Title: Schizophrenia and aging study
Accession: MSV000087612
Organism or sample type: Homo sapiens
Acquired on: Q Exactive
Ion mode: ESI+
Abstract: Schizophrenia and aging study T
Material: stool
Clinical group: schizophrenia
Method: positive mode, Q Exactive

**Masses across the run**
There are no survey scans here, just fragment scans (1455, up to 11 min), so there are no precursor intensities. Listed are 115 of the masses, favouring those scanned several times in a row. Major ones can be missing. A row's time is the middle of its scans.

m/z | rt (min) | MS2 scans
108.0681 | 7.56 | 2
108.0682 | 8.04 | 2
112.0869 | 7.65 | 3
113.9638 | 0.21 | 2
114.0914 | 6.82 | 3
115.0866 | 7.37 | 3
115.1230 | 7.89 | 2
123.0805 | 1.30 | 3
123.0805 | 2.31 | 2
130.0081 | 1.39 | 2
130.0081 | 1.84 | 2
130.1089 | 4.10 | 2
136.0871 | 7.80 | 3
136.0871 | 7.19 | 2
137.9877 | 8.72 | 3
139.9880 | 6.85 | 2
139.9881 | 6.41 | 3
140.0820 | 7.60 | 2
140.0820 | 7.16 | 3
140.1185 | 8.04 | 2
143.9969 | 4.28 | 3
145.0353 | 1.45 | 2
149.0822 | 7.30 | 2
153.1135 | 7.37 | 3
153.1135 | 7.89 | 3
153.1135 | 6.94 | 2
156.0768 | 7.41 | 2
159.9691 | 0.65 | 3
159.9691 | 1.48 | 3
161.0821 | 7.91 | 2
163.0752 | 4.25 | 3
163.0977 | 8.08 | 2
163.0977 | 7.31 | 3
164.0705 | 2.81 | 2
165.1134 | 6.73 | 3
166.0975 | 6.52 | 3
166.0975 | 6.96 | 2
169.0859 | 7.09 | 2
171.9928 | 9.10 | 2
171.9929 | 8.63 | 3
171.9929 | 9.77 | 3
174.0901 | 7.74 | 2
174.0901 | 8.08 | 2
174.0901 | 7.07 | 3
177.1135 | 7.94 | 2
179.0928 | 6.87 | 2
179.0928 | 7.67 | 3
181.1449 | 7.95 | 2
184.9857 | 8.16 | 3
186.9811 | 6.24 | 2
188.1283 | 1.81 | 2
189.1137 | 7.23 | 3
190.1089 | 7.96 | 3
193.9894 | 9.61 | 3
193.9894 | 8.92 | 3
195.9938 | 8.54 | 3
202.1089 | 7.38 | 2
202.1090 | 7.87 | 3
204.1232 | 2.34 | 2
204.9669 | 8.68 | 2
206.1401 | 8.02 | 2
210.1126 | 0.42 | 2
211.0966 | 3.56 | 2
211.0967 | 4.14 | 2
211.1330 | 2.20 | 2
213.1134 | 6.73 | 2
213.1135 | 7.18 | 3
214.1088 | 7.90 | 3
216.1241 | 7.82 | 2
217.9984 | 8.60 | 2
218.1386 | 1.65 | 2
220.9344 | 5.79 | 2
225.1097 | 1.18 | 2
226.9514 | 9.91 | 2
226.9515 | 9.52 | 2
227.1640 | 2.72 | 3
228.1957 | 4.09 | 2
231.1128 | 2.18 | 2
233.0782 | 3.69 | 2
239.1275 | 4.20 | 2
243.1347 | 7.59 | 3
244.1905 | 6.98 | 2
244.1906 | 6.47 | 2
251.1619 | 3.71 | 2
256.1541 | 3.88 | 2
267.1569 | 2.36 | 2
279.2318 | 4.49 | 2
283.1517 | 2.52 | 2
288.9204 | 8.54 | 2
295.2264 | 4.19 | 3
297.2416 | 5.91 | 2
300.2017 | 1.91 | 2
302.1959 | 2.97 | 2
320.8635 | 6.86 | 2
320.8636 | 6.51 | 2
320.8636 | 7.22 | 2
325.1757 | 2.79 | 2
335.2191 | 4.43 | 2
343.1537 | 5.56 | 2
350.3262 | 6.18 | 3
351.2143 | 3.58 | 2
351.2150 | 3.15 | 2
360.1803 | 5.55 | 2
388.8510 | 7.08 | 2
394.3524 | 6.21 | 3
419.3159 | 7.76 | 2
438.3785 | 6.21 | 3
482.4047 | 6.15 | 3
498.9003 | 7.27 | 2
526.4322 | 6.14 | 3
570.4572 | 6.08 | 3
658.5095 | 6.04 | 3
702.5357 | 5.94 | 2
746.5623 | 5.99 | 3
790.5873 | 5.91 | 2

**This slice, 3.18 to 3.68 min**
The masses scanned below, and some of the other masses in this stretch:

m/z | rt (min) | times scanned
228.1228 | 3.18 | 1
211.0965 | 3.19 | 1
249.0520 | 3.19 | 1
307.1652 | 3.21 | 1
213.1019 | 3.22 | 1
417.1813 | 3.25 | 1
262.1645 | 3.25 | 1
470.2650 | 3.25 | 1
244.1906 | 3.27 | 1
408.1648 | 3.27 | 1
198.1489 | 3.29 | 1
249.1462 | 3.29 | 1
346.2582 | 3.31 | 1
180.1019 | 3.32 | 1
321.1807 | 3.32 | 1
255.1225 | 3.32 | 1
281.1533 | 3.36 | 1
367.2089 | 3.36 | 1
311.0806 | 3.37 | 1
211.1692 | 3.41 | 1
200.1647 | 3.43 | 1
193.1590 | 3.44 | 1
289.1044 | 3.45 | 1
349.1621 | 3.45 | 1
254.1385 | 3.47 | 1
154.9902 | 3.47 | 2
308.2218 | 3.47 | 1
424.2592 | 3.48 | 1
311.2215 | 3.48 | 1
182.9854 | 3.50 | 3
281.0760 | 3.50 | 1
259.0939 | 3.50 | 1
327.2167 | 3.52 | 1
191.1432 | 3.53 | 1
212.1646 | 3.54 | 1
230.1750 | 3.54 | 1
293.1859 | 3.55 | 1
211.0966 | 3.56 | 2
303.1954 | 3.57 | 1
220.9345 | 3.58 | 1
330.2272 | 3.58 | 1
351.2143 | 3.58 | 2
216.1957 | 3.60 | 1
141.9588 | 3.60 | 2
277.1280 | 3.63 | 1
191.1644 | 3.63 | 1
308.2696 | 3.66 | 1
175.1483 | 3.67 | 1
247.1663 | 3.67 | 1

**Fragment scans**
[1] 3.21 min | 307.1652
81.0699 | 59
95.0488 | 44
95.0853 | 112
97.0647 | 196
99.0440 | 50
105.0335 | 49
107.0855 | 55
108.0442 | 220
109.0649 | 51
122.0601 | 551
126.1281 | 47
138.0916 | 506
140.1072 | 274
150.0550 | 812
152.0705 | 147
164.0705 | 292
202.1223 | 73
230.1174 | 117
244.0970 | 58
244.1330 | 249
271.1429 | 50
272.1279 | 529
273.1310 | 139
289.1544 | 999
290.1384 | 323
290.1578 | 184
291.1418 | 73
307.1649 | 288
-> The ion is C16H23N2O4+.
Assigned peaks: 307.1649 = C16H23N2O4+ precursor | 290.1384 = C16H20NO4+ loss of NH3 | 289.1544 = C16H21N2O3+ loss of H2O | 272.1279 = C16H18NO3+ loss of H2O + NH3 | 244.1330 = C15H18NO2+ loss of CH5NO2 | 244.0970 = C14H14NO3+ | 230.1174 = C14H16NO2+ loss of C2H7NO2 | 202.1223 = C13H16NO+ | 164.0705 = C9H10NO2+ | 152.0705 = C8H10NO2+ | 150.0550 = C8H8NO2+ | 140.1072 = C8H14NO+ | 138.0916 = C8H12NO+ | 126.1281 = C8H16N+ | 122.0601 = C7H8NO+ | 109.0649 = C7H9O+ | 108.0442 = C6H6NO+ | 107.0855 = C8H11+ | 105.0335 = C7H5O+ | 99.0440 = C5H7O2+ | 97.0647 = C6H9O+ | 95.0853 = C7H11+ | 95.0488 = C6H7O+ | 81.0699 = C6H9+

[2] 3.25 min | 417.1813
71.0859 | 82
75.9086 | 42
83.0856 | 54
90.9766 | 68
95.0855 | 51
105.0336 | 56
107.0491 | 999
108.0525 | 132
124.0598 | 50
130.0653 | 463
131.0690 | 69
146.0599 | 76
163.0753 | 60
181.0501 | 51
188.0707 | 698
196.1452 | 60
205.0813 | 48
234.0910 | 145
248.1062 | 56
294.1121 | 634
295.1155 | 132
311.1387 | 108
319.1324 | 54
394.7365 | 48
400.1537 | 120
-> Likely formula C25H24N2O4 ([M+H]+, ion C25H25N2O4+).
Assigned peaks: 400.1537 = C25H22NO4+ loss of NH3 | 319.1324 = C21H19O3+ loss of C4H6N2O | 311.1387 = C18H19N2O3+ | 294.1121 = C18H16NO3+ | 248.1062 = C17H14NO+ | 234.0910 = C16H12NO+ | 188.0707 = C11H10NO2+ | 181.0501 = C9H9O4+ | 163.0753 = C10H11O2+ | 146.0599 = C9H8NO+ | 130.0653 = C9H8N+ | 124.0598 = C3H10NO4+ | 107.0491 = C7H7O+ | 105.0336 = C7H5O+ | 95.0855 = C7H11+ | 83.0856 = C6H11+ | 71.0859 = C5H11+

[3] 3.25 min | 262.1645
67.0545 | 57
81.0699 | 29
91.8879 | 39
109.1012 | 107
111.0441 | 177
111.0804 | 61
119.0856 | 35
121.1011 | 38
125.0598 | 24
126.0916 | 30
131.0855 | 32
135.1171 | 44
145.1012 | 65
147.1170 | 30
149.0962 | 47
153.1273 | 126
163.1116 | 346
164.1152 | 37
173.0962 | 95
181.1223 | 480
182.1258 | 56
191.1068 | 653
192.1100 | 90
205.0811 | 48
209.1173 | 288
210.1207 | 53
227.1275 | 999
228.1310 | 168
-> Likely formula C12H20O5 ([M+NH4]+, ion C12H24NO5+).
Assigned peaks: 227.1275 = C12H19O4+ loss of H2O + NH3 | 209.1173 = C12H17O3+ loss of 2 H2O + NH3 | 191.1068 = C12H15O2+ | 181.1223 = C11H17O2+ | 173.0962 = C12H13O+ | 163.1116 = C11H15O+ | 153.1273 = C10H17O+ | 149.0962 = C10H13O+ | 145.1012 = C11H13+ | 135.1171 = C10H15+ | 111.0804 = C7H11O+ | 111.0441 = C6H7O2+ | 109.1012 = C8H13+ | 67.0545 = C5H7+

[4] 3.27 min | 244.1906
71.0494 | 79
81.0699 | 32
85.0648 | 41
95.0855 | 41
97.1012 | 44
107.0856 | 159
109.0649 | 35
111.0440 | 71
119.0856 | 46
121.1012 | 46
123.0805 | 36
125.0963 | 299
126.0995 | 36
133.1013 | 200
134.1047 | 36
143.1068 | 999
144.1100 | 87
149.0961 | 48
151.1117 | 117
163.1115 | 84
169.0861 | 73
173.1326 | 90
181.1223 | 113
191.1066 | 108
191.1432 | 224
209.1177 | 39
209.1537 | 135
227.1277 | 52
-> Likely formula C13H22O3 ([M+NH4]+, ion C13H26NO3+).
Assigned peaks: 209.1537 = C13H21O2+ loss of H2O + NH3 | 191.1432 = C13H19O+ loss of 2 H2O + NH3 | 181.1223 = C11H17O2+ | 173.1326 = C13H17+ | 163.1115 = C11H15O+ | 151.1117 = C10H15O+ | 149.0961 = C10H13O+ | 143.1068 = C8H15O2+ | 133.1013 = C10H13+ | 125.0963 = C8H13O+ | 121.1012 = C9H13+ | 119.0856 = C9H11+ | 111.0440 = C6H7O2+ | 107.0856 = C8H11+ | 97.1012 = C7H13+ | 95.0855 = C7H11+ | 85.0648 = C5H9O+ | 71.0494 = C4H7O+

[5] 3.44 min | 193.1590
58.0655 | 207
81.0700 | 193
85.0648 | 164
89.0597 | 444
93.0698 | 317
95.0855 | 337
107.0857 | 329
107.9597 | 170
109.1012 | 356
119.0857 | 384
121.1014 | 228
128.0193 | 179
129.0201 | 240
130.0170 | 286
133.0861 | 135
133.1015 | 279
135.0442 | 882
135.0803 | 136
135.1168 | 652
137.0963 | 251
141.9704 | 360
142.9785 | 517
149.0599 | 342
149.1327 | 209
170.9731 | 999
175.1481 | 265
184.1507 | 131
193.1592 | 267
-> Ion formula probably C13H21O+. Much of the strong signal is not assigned to this ion.

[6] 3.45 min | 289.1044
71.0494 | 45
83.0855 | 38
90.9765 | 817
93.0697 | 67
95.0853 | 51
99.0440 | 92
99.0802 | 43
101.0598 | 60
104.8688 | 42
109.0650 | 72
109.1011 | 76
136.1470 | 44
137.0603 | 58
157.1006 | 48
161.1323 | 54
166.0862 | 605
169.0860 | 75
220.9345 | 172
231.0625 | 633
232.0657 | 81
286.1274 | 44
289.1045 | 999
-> By mass alone: 161.1323 C12H17+, 157.1006 C12H13+, 137.0603 C8H9O2+, 109.1011 C8H13+, 109.0650 C7H9O+, 101.0598 C5H9O2+, 99.0802 C6H11O+, 99.0440 C5H7O2+, 95.0853 C7H11+, 93.0697 C7H9+, 71.0494 C4H7O+.

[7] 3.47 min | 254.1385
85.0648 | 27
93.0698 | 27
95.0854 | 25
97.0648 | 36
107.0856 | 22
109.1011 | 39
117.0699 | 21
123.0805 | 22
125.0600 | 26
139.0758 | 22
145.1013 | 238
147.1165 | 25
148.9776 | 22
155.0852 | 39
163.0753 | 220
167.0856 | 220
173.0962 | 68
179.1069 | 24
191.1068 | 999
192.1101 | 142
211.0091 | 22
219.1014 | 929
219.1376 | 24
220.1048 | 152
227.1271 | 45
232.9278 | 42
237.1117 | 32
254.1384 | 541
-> [M+NH4]+ of C13H16O4: Ibuprofen carboxy acid, CC(Cc1ccc(C(C)C(=O)O)cc1)C(=O)O. Likely class: Phenylpropanoic acids.
Chance of each structure for C13H16O4 [M+NH4]+: Ibuprofen carboxy acid, CC(Cc1ccc(C(C)C(=O)O)cc1)C(=O)O (90%) | other (10%)
Assigned peaks: 254.1384 = C13H20NO4+ precursor | 227.1271 = C12H19O4+ loss of HCN | 219.1014 = C13H15O3+ loss of H2O + NH3 | 191.1068 = C12H15O2+ loss of CH5NO2 | 173.0962 = C12H13O+ | 163.0753 = C10H11O2+ loss of C3H9NO2 | 145.1013 = C11H13+

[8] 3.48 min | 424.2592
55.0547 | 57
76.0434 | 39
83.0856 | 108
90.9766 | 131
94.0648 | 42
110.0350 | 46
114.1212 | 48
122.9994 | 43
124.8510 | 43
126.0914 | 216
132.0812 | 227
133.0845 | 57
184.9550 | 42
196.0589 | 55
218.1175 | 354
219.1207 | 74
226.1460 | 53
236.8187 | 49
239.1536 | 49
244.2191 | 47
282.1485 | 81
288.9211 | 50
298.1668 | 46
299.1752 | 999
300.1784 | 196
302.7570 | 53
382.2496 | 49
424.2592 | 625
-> Ion formula probably C25H34N3O3+.
Assigned peaks: 424.2592 = C25H34N3O3+ precursor | 382.2496 = C23H32N3O2+ loss of C2H2O | 299.1752 = C18H23N2O2+ | 282.1485 = C18H20NO2+ | 239.1536 = C16H19N2+ | 218.1175 = C13H16NO2+ | 132.0812 = C9H10N+ | 126.0914 = C7H12NO+ | 110.0350 = C4H4N3O+ | 94.0648 = C6H8N+ | 83.0856 = C6H11+ | 55.0547 = C4H7+

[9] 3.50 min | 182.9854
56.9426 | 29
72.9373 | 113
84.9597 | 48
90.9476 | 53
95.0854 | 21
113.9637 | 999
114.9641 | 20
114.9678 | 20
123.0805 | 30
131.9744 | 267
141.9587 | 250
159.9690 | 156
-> Reads as inorganic or metal-containing ion.

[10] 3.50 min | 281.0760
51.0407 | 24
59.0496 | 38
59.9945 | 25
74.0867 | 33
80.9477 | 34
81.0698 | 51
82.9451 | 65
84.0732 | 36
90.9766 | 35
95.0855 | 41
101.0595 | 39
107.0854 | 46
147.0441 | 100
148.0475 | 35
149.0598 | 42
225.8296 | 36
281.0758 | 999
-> Comes out with scan 7, and together they fit one molecule, C13H16O4, as [M+NH4]+ there and [M+2Na-H]+ here. Going by this scan only: By mass alone: 101.0595 C5H9O2+, 95.0855 C7H11+, 81.0698 C6H9+, 59.0496 C3H7O+.

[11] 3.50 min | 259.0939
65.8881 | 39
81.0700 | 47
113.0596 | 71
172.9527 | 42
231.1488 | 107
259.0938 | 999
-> Appears at about the same time as scan 7, and the two masses fit one molecule, C13H16O4, as [M+NH4]+ there and [M+Na]+ here. The ion is then C13H16NaO4+.

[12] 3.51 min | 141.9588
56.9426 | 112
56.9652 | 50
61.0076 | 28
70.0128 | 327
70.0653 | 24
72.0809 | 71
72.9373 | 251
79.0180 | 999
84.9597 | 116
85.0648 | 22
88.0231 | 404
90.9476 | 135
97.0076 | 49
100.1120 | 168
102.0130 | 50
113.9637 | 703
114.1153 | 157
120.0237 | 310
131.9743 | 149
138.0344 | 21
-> Likely iron adduct ion: FeC3H4NO2+. This scan alone may not settle the call.

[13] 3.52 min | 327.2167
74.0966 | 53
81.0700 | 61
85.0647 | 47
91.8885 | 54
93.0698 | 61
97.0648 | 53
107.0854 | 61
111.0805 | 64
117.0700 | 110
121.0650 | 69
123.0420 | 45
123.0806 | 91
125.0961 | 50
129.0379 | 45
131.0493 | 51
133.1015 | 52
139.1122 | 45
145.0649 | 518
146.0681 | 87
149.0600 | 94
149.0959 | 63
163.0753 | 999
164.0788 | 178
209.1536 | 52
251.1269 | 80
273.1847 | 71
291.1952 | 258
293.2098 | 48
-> Likely formula C18H30O5 ([M+H]+, ion C18H31O5+).
Assigned peaks: 291.1952 = C18H27O3+ loss of 2 H2O | 273.1847 = C18H25O2+ loss of 3 H2O | 209.1536 = C13H21O2+ | 163.0753 = C10H11O2+ | 149.0959 = C10H13O+ | 149.0600 = C9H9O2+ | 145.0649 = C10H9O+ | 139.1122 = C9H15O+ | 133.1015 = C10H13+ | 131.0493 = C9H7O+ | 125.0961 = C8H13O+ | 123.0806 = C8H11O+ | 121.0650 = C8H9O+ | 117.0700 = C9H9+ | 111.0805 = C7H11O+ | 107.0854 = C8H11+ | 97.0648 = C6H9O+ | 93.0698 = C7H9+ | 85.0647 = C5H9O+ | 81.0700 = C6H9+

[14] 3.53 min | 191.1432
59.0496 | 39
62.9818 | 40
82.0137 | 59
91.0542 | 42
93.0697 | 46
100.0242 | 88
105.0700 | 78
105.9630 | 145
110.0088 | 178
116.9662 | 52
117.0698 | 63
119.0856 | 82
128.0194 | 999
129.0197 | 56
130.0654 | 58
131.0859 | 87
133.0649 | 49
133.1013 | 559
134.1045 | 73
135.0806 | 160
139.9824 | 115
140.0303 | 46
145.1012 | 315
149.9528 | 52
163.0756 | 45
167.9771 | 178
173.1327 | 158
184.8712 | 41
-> The ion is C13H19O+. Much of the strong signal is not assigned to this ion.

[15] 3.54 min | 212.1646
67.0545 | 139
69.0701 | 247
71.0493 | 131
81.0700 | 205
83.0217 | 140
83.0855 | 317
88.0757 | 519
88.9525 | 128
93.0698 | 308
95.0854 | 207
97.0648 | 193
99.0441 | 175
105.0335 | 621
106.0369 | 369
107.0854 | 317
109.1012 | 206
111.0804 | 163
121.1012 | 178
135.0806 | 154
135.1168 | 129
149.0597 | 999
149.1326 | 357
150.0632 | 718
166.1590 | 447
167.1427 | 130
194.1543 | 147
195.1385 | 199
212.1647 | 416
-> The ion is C12H22NO2+.
Assigned peaks: 212.1647 = C12H22NO2+ precursor | 195.1385 = C12H19O2+ loss of NH3 | 194.1543 = C12H20NO+ loss of H2O | 167.1427 = C11H19O+ loss of CH3NO | 166.1590 = C11H20N+ loss of CH2O2 | 149.1326 = C11H17+ loss of CH5NO2 | 135.1168 = C10H15+ loss of C2H7NO2 | 135.0806 = C9H11O+ | 121.1012 = C9H13+ loss of C3H9NO2 | 111.0804 = C7H11O+ | 109.1012 = C8H13+ | 107.0854 = C8H11+ | 105.0335 = C7H5O+ | 99.0441 = C5H7O2+ | 97.0648 = C6H9O+ | 95.0854 = C7H11+ | 93.0698 = C7H9+ | 88.0757 = C4H10NO+ | 83.0855 = C6H11+ | 81.0700 = C6H9+ | 71.0493 = C4H7O+ | 69.0701 = C5H9+ | 67.0545 = C5H7+

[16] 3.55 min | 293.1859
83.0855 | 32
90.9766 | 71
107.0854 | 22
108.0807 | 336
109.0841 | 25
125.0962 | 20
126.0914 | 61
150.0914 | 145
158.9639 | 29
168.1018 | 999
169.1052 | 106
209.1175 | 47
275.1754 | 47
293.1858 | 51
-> The ion is C16H25N2O3+.
Assigned peaks: 293.1858 = C16H25N2O3+ precursor | 275.1754 = C16H23N2O2+ loss of H2O | 209.1175 = C12H17O3+ loss of C4H8N2 | 168.1018 = C9H14NO2+ | 150.0914 = C9H12NO+ | 126.0914 = C7H12NO+ | 108.0807 = C7H10N+

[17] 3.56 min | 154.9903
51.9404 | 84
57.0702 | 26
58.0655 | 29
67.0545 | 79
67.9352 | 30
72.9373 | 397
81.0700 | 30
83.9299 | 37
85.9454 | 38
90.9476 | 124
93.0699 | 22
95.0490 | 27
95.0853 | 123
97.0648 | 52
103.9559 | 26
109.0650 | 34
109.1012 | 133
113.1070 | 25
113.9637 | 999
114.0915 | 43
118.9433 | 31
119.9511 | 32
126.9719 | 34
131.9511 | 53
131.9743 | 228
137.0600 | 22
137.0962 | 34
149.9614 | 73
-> Likely iron adduct ion: FeC4H7N2O+.

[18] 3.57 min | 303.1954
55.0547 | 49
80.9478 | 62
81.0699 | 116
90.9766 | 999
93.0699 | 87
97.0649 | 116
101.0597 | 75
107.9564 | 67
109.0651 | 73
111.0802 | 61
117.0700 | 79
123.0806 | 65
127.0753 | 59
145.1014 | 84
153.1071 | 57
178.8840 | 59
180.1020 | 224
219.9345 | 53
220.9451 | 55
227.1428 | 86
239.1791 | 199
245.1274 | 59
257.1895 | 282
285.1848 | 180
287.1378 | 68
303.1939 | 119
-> Likely formula C19H26O3 ([M+H]+, ion C19H27O3+). Much of the strong signal is not assigned to this ion.

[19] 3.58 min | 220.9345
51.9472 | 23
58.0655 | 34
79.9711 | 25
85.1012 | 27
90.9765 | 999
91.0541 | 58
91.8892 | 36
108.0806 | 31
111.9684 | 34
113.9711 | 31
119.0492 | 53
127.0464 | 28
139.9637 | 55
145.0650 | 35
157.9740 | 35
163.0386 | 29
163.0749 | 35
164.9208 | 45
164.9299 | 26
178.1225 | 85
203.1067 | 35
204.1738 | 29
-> Reads as inorganic or metal-containing ion.

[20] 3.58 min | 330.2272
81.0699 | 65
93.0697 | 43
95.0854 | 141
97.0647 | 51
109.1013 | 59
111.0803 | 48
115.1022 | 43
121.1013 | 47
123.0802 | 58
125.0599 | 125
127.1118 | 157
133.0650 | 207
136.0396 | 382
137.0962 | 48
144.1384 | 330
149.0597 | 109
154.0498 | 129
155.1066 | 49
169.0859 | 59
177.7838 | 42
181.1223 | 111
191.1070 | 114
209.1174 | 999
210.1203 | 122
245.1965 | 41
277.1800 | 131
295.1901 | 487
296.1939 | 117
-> Ion formula probably C17H32NO5+.
Assigned peaks: 295.1901 = C17H27O4+ loss of H2O + NH3 | 277.1800 = C17H25O3+ loss of 2 H2O + NH3 | 181.1223 = C11H17O2+ | 169.0859 = C9H13O3+ | 155.1066 = C9H15O2+ | 154.0498 = C7H8NO3+ | 149.0597 = C9H9O2+ | 137.0962 = C9H13O+ | 133.0650 = C9H9O+ | 127.1118 = C8H15O+ | 125.0599 = C7H9O2+ | 123.0802 = C8H11O+ | 121.1013 = C9H13+ | 111.0803 = C7H11O+ | 109.1013 = C8H13+ | 97.0647 = C6H9O+ | 95.0854 = C7H11+ | 93.0697 = C7H9+ | 81.0699 = C6H9+

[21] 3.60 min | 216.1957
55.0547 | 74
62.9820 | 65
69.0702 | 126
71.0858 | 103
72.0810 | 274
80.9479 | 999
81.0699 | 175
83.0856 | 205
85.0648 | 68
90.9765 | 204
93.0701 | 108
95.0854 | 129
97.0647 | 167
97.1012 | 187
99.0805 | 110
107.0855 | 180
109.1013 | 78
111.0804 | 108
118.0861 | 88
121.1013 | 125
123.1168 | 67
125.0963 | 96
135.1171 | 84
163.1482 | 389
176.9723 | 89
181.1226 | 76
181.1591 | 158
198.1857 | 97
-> The ion is C12H26NO2+.
Assigned peaks: 198.1857 = C12H24NO+ loss of H2O | 181.1591 = C12H21O+ loss of H2O + NH3 | 163.1482 = C12H19+ loss of 2 H2O + NH3 | 135.1171 = C10H15+ | 123.1168 = C9H15+ | 121.1013 = C9H13+ | 111.0804 = C7H11O+ | 109.1013 = C8H13+ | 107.0855 = C8H11+ | 99.0805 = C6H11O+ | 97.1012 = C7H13+ | 97.0647 = C6H9O+ | 95.0854 = C7H11+ | 93.0701 = C7H9+ | 85.0648 = C5H9O+ | 83.0856 = C6H11+ | 81.0699 = C6H9+ | 71.0858 = C5H11+ | 69.0702 = C5H9+ | 55.0547 = C4H7+

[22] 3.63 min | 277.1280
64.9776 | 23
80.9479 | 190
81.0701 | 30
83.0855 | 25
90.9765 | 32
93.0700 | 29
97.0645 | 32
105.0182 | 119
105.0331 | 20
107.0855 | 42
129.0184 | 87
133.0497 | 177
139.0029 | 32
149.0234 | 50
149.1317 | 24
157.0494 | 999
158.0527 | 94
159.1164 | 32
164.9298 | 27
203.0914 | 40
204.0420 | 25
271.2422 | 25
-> [M+H]+ of C12H20O7, probably Triethyl citrate, CCOC(=O)CC(O)(CC(=O)OCC)C(=O)OCC. Likely class: Carboxylic acids and derivatives.
Chance of each structure for C12H20O7 [M+H]+: Triethyl citrate, CCOC(=O)CC(O)(CC(=O)OCC)C(=O)OCC (84%) | other (16%)
Assigned peaks: 157.0494 = C7H9O4+ | 149.0234 = C8H5O3+ | 133.0497 = C5H9O4+ | 129.0184 = C5H5O4+ | 107.0855 = C8H11+ | 105.0182 = C3H5O4+

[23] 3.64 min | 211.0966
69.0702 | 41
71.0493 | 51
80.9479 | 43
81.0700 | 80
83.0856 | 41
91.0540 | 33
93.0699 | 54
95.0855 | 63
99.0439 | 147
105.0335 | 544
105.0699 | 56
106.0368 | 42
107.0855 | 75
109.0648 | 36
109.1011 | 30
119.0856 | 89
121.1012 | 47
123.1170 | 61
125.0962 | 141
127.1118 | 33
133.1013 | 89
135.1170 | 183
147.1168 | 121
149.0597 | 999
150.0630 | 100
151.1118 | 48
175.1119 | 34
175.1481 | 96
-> Likely formula C11H14O4 ([M+H]+, ion C11H15O4+). Likely class: Benzene and substituted derivatives.
Chance of each structure for C11H14O4 [M+H]+: 2-(2-Hydroxyethoxy)ethyl benzoate, O=C(OCCOCCO)c1ccccc1 (37%) | other (63%)
Assigned peaks: 149.0597 = C9H9O2+ loss of C2H6O2 | 133.1013 = C10H13+ loss of CH2O4 | 125.0962 = C8H13O+ loss of C3H2O3 | 123.1170 = C9H15+ loss of C2O4 | 121.1012 = C9H13+ loss of C2H2O4 | 119.0856 = C9H11+ loss of C2H4O4 | 107.0855 = C8H11+ | 105.0699 = C8H9+ | 105.0335 = C7H5O+ | 99.0439 = C5H7O2+ | 95.0855 = C7H11+ | 93.0699 = C7H9+ | 83.0856 = C6H11+ | 81.0700 = C6H9+ | 71.0493 = C4H7O+ | 69.0702 = C5H9+

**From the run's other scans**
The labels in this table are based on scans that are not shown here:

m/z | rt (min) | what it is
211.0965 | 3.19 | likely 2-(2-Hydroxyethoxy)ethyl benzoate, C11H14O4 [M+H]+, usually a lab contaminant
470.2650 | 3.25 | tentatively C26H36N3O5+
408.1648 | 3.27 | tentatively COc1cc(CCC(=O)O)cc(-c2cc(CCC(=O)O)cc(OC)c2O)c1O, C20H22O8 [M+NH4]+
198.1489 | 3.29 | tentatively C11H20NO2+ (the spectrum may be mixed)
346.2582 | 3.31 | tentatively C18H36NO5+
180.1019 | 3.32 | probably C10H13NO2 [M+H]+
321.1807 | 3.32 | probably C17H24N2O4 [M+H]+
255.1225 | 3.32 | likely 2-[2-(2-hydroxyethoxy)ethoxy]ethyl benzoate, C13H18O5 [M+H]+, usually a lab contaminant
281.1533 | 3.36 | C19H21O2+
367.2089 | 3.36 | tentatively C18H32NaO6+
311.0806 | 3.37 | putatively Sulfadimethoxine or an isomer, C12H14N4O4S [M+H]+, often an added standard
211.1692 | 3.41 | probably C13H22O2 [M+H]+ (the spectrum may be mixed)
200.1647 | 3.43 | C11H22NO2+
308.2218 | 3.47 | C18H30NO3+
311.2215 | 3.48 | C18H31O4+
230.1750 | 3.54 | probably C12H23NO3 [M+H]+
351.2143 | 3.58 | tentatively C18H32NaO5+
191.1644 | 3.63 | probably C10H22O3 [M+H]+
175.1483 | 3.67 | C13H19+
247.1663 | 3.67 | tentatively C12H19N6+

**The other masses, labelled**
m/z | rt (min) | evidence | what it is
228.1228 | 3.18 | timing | probably [M+NH4]+ of the molecule that gives 211.0965 (likely 2-(2-Hydroxyethoxy)ethyl benzoate), usually a lab contaminant
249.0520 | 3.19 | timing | probably [M+K]+ of the molecule that gives 211.0965 (likely 2-(2-Hydroxyethoxy)ethyl benzoate), usually a lab contaminant
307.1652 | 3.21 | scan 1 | C16H23N2O4+
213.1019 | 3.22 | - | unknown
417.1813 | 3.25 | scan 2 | probably C25H24N2O4 [M+H]+
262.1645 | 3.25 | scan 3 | probably C12H20O5 [M+NH4]+
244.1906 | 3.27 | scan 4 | probably C13H22O3 [M+NH4]+
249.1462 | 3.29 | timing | probably [M+Na]+ of the molecule that gives 244.1906 (C13H22O3)
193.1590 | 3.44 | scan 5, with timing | probably [M+H-H2O]+ of the molecule that gives 211.1692 (C13H22O2)
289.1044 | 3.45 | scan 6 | unknown
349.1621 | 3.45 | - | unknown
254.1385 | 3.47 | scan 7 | Ibuprofen carboxy acid, C13H16O4 [M+NH4]+
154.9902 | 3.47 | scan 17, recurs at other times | probably an iron adduct ion (perhaps background, or a peak's tail)
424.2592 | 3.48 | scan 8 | tentatively C25H34N3O3+
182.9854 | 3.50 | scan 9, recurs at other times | probably an inorganic or metal-containing ion (perhaps background, or a peak's tail)
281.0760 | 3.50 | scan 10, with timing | probably [M+2Na-H]+ of the molecule that gives 254.1385 (Ibuprofen carboxy acid)
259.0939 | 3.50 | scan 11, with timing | probably [M+Na]+ of the molecule that gives 254.1385 (Ibuprofen carboxy acid)
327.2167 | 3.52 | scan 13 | probably C18H30O5 [M+H]+
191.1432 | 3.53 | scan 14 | probably C13H19O+ (the spectrum may be mixed)
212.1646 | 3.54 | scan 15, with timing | probably [M+H-H2O]+ of the molecule that gives 230.1750 (C12H23NO3)
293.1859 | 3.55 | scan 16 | C16H25N2O3+
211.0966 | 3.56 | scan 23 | probably C11H14O4 [M+H]+
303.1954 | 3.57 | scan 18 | probably C19H26O3 [M+H]+ (the spectrum may be mixed)
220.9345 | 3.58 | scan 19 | probably an inorganic or metal-containing ion
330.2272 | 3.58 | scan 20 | tentatively C17H32NO5+
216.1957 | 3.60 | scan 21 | C12H26NO2+
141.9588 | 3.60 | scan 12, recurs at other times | probably an iron adduct ion (perhaps background, or a peak's tail)
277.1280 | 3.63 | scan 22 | likely Triethyl citrate, C12H20O7 [M+H]+, usually a lab contaminant
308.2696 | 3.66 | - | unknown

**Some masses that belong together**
- At 3.19 min, 3 masses probably come from one molecule, likely 2-(2-Hydroxyethoxy)ethyl benzoate (C11H14O4), usually a lab contaminant: 211.0965 [M+H]+, 228.1228 [M+NH4]+ and 249.0520 [M+K]+.
- At 3.27 min, 2 masses probably come from one molecule, C13H22O3: 244.1906 [M+NH4]+ and 249.1462 [M+Na]+.
- At 3.41 min, 2 masses probably come from one molecule, C13H22O2: 211.1692 [M+H]+ and 193.1590 [M+H-H2O]+.
- At 3.47 min, 3 masses probably come from one molecule, Ibuprofen carboxy acid (C13H16O4): 254.1385 [M+NH4]+, 259.0939 [M+Na]+ and 281.0760 [M+2Na-H]+.
- At 3.54 min, 2 masses probably come from one molecule, C12H23NO3: 230.1750 [M+H]+ and 212.1646 [M+H-H2O]+.